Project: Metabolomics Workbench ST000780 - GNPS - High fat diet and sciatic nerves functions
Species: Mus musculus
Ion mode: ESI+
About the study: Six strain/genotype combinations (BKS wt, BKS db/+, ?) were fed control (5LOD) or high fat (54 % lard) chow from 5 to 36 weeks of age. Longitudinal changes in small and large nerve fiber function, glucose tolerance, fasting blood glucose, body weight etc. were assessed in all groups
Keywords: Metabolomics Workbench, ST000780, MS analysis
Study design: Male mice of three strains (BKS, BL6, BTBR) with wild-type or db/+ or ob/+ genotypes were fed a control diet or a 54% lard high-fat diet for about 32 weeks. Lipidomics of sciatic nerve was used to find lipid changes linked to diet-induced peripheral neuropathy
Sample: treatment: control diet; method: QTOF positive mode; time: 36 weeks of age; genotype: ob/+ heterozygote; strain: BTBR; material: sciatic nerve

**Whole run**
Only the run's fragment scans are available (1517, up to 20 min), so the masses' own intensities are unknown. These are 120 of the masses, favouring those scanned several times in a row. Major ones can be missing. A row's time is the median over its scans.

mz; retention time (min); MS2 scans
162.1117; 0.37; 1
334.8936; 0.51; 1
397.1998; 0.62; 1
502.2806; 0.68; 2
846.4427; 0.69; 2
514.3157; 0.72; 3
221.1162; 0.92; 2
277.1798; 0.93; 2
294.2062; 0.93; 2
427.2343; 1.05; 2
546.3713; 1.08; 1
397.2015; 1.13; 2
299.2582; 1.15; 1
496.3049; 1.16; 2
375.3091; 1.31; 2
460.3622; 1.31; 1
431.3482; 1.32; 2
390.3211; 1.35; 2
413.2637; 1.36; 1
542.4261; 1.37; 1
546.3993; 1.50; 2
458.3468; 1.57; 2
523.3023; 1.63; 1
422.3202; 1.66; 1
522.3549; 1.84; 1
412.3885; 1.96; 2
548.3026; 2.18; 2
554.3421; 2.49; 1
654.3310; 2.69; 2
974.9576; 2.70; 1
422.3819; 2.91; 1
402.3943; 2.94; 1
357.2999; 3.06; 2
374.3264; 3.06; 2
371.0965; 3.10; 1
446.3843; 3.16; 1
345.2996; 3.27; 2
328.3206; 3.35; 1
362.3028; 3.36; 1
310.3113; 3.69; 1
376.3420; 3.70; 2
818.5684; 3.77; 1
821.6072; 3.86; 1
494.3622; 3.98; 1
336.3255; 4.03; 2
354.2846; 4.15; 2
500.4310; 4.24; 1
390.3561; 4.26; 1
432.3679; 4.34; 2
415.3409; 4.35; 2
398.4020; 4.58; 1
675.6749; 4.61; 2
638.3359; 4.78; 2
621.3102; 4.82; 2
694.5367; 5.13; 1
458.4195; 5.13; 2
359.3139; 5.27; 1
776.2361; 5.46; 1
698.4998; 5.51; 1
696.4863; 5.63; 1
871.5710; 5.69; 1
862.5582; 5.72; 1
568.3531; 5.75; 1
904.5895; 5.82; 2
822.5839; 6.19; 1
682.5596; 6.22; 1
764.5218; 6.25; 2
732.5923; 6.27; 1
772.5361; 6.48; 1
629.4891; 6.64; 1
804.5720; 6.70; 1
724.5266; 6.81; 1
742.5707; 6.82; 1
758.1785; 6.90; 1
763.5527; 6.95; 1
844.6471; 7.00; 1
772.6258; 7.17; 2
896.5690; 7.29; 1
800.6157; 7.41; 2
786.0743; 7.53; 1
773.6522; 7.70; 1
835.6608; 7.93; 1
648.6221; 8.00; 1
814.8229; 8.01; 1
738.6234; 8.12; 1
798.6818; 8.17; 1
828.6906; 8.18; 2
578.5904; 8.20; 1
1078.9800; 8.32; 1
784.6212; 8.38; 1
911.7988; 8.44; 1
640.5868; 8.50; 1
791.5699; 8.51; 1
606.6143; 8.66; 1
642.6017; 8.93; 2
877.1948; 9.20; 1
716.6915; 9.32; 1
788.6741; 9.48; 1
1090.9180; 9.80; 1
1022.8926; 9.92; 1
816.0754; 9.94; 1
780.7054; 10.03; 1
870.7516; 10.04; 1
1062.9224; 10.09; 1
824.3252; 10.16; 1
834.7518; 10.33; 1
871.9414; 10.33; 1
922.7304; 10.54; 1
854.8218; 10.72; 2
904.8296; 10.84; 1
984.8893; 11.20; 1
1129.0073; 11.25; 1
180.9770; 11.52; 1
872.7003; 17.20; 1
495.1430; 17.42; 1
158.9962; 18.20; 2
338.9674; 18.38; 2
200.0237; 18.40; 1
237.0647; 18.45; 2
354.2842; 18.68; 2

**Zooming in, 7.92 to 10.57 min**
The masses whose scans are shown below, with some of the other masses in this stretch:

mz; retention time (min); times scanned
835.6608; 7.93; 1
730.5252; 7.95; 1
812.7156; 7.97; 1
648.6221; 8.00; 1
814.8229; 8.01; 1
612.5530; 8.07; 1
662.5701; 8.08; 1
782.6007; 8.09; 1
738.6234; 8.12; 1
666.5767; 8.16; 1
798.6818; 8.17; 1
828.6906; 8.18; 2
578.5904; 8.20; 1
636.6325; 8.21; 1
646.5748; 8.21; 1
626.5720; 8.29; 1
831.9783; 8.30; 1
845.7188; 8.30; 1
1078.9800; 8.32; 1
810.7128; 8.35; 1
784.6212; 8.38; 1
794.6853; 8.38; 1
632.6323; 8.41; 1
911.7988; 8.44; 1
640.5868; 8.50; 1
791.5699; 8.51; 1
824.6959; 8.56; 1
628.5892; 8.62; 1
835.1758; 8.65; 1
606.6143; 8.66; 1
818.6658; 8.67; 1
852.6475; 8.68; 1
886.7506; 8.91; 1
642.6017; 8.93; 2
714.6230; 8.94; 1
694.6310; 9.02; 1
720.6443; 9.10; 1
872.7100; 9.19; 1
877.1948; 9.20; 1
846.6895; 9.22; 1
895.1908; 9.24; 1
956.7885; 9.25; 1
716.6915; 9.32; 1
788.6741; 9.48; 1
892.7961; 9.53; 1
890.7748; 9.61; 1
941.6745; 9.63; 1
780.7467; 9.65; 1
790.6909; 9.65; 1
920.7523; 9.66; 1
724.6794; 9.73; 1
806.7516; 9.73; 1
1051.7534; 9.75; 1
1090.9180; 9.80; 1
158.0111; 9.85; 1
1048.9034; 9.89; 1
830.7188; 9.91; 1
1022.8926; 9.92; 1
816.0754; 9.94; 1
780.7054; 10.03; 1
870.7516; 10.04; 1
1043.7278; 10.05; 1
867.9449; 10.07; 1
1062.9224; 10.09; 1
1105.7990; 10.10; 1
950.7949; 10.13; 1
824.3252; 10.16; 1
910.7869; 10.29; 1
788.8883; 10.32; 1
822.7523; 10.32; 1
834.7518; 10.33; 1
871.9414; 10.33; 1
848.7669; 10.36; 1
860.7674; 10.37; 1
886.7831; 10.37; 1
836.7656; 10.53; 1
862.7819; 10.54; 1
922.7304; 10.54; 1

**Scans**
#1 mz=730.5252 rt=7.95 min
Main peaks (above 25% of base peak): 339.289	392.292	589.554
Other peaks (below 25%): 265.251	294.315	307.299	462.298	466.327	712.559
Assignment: Ranked ion formulas (unconfirmed): C43H72NO8+, score 0.10. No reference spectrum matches.

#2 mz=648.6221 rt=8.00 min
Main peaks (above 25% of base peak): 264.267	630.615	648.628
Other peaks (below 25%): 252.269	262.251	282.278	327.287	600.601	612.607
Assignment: Ion C42H82NO3+, likely [M+H]+ of C42H81NO3; structure open. Class: Sphingolipids.
Peak formulas, by exact mass:
264.267: C18H34N+
282.278: C18H36NO+
612.607: C42H78NO+ (2 H2O lost)
630.615: C42H80NO2+ (H2O lost)
648.628: precursor

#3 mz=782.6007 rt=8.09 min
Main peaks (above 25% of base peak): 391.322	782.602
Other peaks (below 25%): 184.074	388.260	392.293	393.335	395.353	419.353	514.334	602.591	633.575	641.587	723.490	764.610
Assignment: Composition C45H85NO7P+; not identified further.
Peak formulas, by exact mass:
184.074: C5H15NO4P+
388.260: C20H39NO4P+
391.322: C25H43O3+
393.335: C25H45O3+
395.353: C25H47O3+
419.353: C27H47O3+
514.334: C27H49NO6P+
602.591: C40H76NO2+
641.587: C43H77O3+
782.602: precursor

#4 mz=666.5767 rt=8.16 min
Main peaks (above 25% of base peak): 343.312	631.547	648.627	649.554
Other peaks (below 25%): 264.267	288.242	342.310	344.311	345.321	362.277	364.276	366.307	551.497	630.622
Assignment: Mass differences fit NH3 to 649.554, H2O + NH3 to 631.547. No confident formula. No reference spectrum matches.

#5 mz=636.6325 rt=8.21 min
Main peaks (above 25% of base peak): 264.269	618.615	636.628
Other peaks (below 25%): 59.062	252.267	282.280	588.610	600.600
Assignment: Ion C41H82NO3+, likely [M+H]+ of C41H81NO3; structure open.
Peak formulas, by exact mass:
252.267: C17H34N+
264.269: C18H34N+
282.280: C18H36NO+
618.615: C41H80NO2+ (H2O lost)
636.628: precursor

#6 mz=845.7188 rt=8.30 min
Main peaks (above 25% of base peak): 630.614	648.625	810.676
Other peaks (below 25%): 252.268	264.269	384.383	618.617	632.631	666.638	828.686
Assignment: Ion C48H97N2O9+, likely [M+NH4]+ of C48H93NO9; structure open. Class: Sphingolipids.
Peak formulas, by exact mass:
264.269: C18H34N+
618.617: C41H80NO2+
632.631: C42H82NO2+
648.625: C42H82NO3+
666.638: C42H84NO4+
810.676: C48H92NO8+ (H2O + NH3 lost)
828.686: C48H94NO9+ (NH3 lost)

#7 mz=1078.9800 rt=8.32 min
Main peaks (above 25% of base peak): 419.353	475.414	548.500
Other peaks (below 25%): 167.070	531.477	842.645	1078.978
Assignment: Tentative composition C70H128NO6+. This ion alone may not settle the call. Some main peaks are unassigned, so the spectrum may be mixed.

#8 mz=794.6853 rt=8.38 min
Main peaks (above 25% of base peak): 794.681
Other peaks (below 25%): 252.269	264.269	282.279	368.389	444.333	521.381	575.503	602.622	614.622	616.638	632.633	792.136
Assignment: Ion C48H92NO7+, likely [M+H-H2O]+ of C48H93NO8; structure open.
Peak formulas, by exact mass:
252.269: C17H34N+
264.269: C18H34N+
282.279: C18H36NO+
368.389: C24H50NO+
444.333: C24H46NO6+
575.503: C37H67O4+
602.622: C41H80NO+
614.622: C42H80NO+
616.638: C42H82NO+
632.633: C42H82NO2+
794.681: precursor

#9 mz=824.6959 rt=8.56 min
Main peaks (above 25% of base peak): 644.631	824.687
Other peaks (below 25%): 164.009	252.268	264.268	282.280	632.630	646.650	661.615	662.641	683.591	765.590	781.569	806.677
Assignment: Fragments are those of a hexosylceramide. Mass fits HexCer 18:1;O2/25:1, C49H93NO8, as [M+H]+.
Peak formulas, by exact mass:
252.268: C17H34N+
264.268: C18H34N+
282.280: C18H36NO+
632.630: C42H82NO2+
644.631: C43H82NO2+
646.650: C43H84NO2+
661.615: C43H81O4+
662.641: C43H84NO3+

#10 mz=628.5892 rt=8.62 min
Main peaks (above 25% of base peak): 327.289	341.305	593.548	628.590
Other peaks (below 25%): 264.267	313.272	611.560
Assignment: [M+NH4]+ of DG 17:0_18:0, C38H74O5 (rule-based lipid annotation). Branching and the place of the chain on the backbone are not determined.
Peak formulas, by exact mass:
327.289: C20H39O3+
341.305: C21H41O3+
593.548: C38H73O4+ (H2O + NH3 lost)
628.590: precursor

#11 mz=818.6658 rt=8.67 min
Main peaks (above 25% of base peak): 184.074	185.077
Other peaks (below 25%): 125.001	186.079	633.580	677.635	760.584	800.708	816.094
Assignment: Ion C46H93NO8P+, likely [M+H]+ of C46H92NO8P; structure open. Class: Glycerophospholipids.
Peak formulas, by exact mass:
184.074: C5H15NO4P+
633.580: C41H77O4+
760.584: C42H83NO8P+ (C4H10 lost)

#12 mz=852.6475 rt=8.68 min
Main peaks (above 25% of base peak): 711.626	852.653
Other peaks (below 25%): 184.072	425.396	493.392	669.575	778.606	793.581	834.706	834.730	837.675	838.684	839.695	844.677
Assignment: Composition C49H91NO8P+; not identified further.
Peak formulas, by exact mass:
184.072: C5H15NO4P+
425.396: C27H53O3+
711.626: C47H83O4+
793.581: C46H82O8P+ (C3H9N lost)
852.653: precursor

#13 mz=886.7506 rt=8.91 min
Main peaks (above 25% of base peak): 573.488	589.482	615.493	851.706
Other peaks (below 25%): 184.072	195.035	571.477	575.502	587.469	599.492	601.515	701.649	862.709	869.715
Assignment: Tentative composition C55H100NO7+.
Peak formulas, by exact mass:
571.477: C37H63O4+
573.488: C37H65O4+
575.502: C37H67O4+
587.469: C37H63O5+
589.482: C37H65O5+
599.492: C35H67O7+
601.515: C39H69O4+
701.649: C46H85O4+
851.706: C55H95O6+ (H2O + NH3 lost)

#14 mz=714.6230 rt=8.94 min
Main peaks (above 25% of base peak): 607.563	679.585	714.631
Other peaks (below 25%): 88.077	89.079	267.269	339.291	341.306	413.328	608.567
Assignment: Composition C42H84NO7+; not identified further.
Peak formulas, by exact mass:
267.269: C18H35O+
341.306: C21H41O3+
413.328: C24H45O5+
607.563: C39H75O4+
679.585: C42H79O6+ (H2O + NH3 lost)
714.631: precursor

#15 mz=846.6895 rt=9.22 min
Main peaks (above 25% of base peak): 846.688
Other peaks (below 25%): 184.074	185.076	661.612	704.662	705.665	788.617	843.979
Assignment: Level 4: C48H97NO8P+.
Peak formulas, by exact mass:
184.074: C5H15NO4P+
661.612: C43H81O4+
788.617: C44H87NO8P+ (C4H10 lost)
846.688: precursor

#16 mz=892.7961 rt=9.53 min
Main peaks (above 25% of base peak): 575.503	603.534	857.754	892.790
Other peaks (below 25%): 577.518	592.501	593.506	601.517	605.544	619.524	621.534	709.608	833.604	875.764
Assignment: Ion C55H106NO7+, likely [M+NH4]+ of C55H102O7; structure open.
Peak formulas, by exact mass:
575.503: C37H67O4+
577.518: C37H69O4+
603.534: C39H71O4+
857.754: C55H101O6+ (H2O + NH3 lost)
875.764: C55H103O7+ (NH3 lost)
892.790: precursor

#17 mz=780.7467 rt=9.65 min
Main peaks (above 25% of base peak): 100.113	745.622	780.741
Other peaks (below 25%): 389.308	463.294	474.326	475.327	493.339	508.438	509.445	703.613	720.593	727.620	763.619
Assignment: Tentative composition C49H98NO5+. A better scan would help confirm this.

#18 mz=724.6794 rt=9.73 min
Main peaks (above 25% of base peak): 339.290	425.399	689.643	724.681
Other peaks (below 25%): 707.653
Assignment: Ion C45H90NO5+, likely [M+NH4]+ of C45H86O5; structure open.
Peak formulas, by exact mass:
339.290: C21H39O3+
425.399: C27H53O3+
689.643: C45H85O4+ (H2O + NH3 lost)
707.653: C45H87O5+ (NH3 lost)
724.681: precursor

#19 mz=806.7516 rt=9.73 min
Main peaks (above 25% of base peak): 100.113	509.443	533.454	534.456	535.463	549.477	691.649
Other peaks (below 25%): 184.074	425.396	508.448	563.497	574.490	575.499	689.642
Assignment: Tentative composition C51H100NO5+.

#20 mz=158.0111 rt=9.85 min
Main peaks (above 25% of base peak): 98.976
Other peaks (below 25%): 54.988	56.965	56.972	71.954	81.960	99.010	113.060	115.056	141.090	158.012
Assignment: Likely inorganic or metal-containing ion.

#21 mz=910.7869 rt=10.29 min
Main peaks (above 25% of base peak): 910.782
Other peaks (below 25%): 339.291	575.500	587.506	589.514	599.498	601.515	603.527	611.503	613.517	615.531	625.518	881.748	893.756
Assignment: Composition C58H104NO6+; not identified further.
Peak formulas, by exact mass:
339.291: C21H39O3+
575.500: C37H67O4+
587.506: C38H67O4+
601.515: C39H69O4+
611.503: C40H67O4+
613.517: C40H69O4+
615.531: C40H71O4+
625.518: C41H69O4+
893.756: C58H101O6+ (NH3 lost)
910.782: precursor

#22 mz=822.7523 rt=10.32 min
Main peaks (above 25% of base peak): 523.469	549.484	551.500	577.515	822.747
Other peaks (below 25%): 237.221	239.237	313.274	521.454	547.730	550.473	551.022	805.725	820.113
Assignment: [M+NH4]+ of TG 48:1, C51H96O6 (rule-based lipid annotation).
Peak formulas, by exact mass:
239.237: C16H31O+
523.469: C33H63O4+
549.484: C35H65O4+
551.500: C35H67O4+
577.515: C37H69O4+
805.725: C51H97O6+ (NH3 lost)
822.747: precursor

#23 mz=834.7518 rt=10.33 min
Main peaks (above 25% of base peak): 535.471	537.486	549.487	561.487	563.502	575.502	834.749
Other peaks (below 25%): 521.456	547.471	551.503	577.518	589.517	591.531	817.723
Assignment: triacylglycerol; TG 49:2; C52H96O6; [M+NH4]+.
Peak formulas, by exact mass:
535.471: C34H63O4+
537.486: C34H65O4+
547.471: C35H63O4+
549.487: C35H65O4+
561.487: C36H65O4+
563.502: C36H67O4+
575.502: C37H67O4+
577.518: C37H69O4+
589.517: C38H69O4+
817.723: C52H97O6+ (NH3 lost)
834.749: precursor

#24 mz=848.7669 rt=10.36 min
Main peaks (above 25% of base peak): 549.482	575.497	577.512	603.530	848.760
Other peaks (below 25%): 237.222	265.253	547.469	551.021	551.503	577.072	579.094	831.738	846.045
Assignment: The ion is best explained as C53H102NO6+.
Peak formulas, by exact mass:
237.222: C16H29O+
265.253: C18H33O+
547.469: C35H63O4+
551.503: C35H67O4+
831.738: C53H99O6+ (NH3 lost)

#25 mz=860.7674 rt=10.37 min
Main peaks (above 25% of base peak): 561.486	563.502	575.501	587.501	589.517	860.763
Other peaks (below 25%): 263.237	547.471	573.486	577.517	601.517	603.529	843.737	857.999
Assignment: [M+NH4]+ of TG 51:3, C54H98O6 (rule-based lipid annotation).
Peak formulas, by exact mass:
547.471: C35H63O4+
561.486: C36H65O4+
563.502: C36H67O4+
573.486: C37H65O4+
575.501: C37H67O4+
577.517: C37H69O4+
587.501: C38H67O4+
589.517: C38H69O4+
601.517: C39H69O4+
860.763: precursor

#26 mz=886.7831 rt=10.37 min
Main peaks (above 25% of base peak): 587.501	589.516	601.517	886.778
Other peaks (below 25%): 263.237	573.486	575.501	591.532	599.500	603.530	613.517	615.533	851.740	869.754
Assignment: [M+NH4]+ of TG 53:4, C56H100O6 (rule-based lipid annotation).
Peak formulas, by exact mass:
573.486: C37H65O4+
575.501: C37H67O4+
587.501: C38H67O4+
589.516: C38H69O4+
591.532: C38H71O4+
599.500: C39H67O4+
601.517: C39H69O4+
603.530: C39H71O4+
615.533: C40H71O4+
869.754: C56H101O6+ (NH3 lost)
886.778: precursor

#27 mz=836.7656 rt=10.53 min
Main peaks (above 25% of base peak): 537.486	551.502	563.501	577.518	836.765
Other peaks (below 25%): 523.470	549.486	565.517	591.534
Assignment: [M+NH4]+ of TG 49:1, C52H98O6 (rule-based lipid annotation). Only the total of carbons and double bonds is known.
Peak formulas, by exact mass:
537.486: C34H65O4+
549.486: C35H65O4+
551.502: C35H67O4+
563.501: C36H67O4+
565.517: C36H69O4+
577.518: C37H69O4+
591.534: C38H71O4+
836.765: precursor

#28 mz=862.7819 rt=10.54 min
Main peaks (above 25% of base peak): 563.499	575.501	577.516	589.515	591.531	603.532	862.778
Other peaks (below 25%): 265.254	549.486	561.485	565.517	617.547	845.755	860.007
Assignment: Lipid: TG 51:2 (C54H100O6, [M+NH4]+).
Peak formulas, by exact mass:
265.254: C18H33O+
549.486: C35H65O4+
561.485: C36H65O4+
563.499: C36H67O4+
565.517: C36H69O4+
575.501: C37H67O4+
577.516: C37H69O4+
589.515: C38H69O4+
591.531: C38H71O4+
603.532: C39H71O4+
617.547: C40H73O4+
845.755: C54H101O6+ (NH3 lost)
862.778: precursor

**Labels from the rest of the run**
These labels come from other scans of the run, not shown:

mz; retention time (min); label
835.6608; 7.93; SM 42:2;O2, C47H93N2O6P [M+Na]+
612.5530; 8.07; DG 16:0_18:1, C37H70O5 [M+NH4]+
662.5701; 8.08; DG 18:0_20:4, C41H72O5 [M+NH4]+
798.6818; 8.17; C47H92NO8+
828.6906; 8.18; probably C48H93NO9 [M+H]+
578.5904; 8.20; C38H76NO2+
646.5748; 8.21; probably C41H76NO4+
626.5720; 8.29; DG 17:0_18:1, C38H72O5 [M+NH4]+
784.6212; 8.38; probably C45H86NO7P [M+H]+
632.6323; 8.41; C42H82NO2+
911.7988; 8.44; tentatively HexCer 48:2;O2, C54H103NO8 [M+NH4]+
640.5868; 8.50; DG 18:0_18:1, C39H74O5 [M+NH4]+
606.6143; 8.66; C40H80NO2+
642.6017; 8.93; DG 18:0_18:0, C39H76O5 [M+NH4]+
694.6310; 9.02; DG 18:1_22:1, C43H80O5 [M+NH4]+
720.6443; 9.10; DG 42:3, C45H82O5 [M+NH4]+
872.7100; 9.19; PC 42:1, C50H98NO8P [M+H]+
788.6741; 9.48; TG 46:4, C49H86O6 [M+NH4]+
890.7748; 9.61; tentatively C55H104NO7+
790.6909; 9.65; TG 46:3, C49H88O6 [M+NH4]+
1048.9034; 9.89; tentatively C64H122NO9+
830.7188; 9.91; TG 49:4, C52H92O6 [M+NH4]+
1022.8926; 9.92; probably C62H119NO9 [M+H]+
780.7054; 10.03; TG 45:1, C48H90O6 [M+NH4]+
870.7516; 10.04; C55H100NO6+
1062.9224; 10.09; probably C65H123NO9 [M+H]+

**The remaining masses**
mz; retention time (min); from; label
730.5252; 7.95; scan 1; unassigned
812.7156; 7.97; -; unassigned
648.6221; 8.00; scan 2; probably C42H81NO3 [M+H]+
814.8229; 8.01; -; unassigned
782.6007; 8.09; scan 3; C45H85NO7P+
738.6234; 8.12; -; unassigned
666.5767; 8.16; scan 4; unassigned
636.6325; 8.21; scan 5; probably C41H81NO3 [M+H]+
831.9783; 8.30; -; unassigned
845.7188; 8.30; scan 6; probably C48H93NO9 [M+NH4]+
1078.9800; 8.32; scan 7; tentatively C70H128NO6+ (the spectrum may be mixed)
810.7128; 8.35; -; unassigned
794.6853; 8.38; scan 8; probably C48H93NO8 [M+H-H2O]+
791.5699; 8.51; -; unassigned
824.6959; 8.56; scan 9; HexCer 18:1;O2/25:1, C49H93NO8 [M+H]+
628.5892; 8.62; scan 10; DG 17:0_18:0, C38H74O5 [M+NH4]+
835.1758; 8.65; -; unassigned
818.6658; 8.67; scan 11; probably C46H92NO8P [M+H]+
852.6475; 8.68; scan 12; C49H91NO8P+
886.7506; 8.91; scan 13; tentatively C55H100NO7+
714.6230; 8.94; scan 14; C42H84NO7+
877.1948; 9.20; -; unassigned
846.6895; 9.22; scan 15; C48H97NO8P+
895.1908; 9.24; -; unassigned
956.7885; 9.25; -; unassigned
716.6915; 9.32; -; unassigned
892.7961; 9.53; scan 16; probably C55H102O7 [M+NH4]+
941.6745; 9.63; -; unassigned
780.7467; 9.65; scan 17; tentatively C49H98NO5+
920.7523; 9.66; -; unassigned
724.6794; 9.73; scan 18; probably C45H86O5 [M+NH4]+
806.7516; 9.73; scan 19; tentatively C51H100NO5+
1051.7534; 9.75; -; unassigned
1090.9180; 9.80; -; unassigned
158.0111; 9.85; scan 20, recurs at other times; probably an inorganic or metal-containing ion (perhaps background, or a peak's tail)
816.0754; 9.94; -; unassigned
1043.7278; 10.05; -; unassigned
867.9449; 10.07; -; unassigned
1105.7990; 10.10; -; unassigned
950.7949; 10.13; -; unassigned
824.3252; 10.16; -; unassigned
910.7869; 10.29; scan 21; C58H104NO6+
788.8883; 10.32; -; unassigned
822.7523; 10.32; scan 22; TG 48:1, C51H96O6 [M+NH4]+
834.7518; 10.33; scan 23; TG 49:2, C52H96O6 [M+NH4]+
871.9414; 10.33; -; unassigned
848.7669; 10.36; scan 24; C53H102NO6+
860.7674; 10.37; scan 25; TG 51:3, C54H98O6 [M+NH4]+
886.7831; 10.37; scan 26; TG 53:4, C56H100O6 [M+NH4]+
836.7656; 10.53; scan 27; TG 49:1, C52H98O6 [M+NH4]+
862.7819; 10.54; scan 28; TG 51:2, C54H100O6 [M+NH4]+
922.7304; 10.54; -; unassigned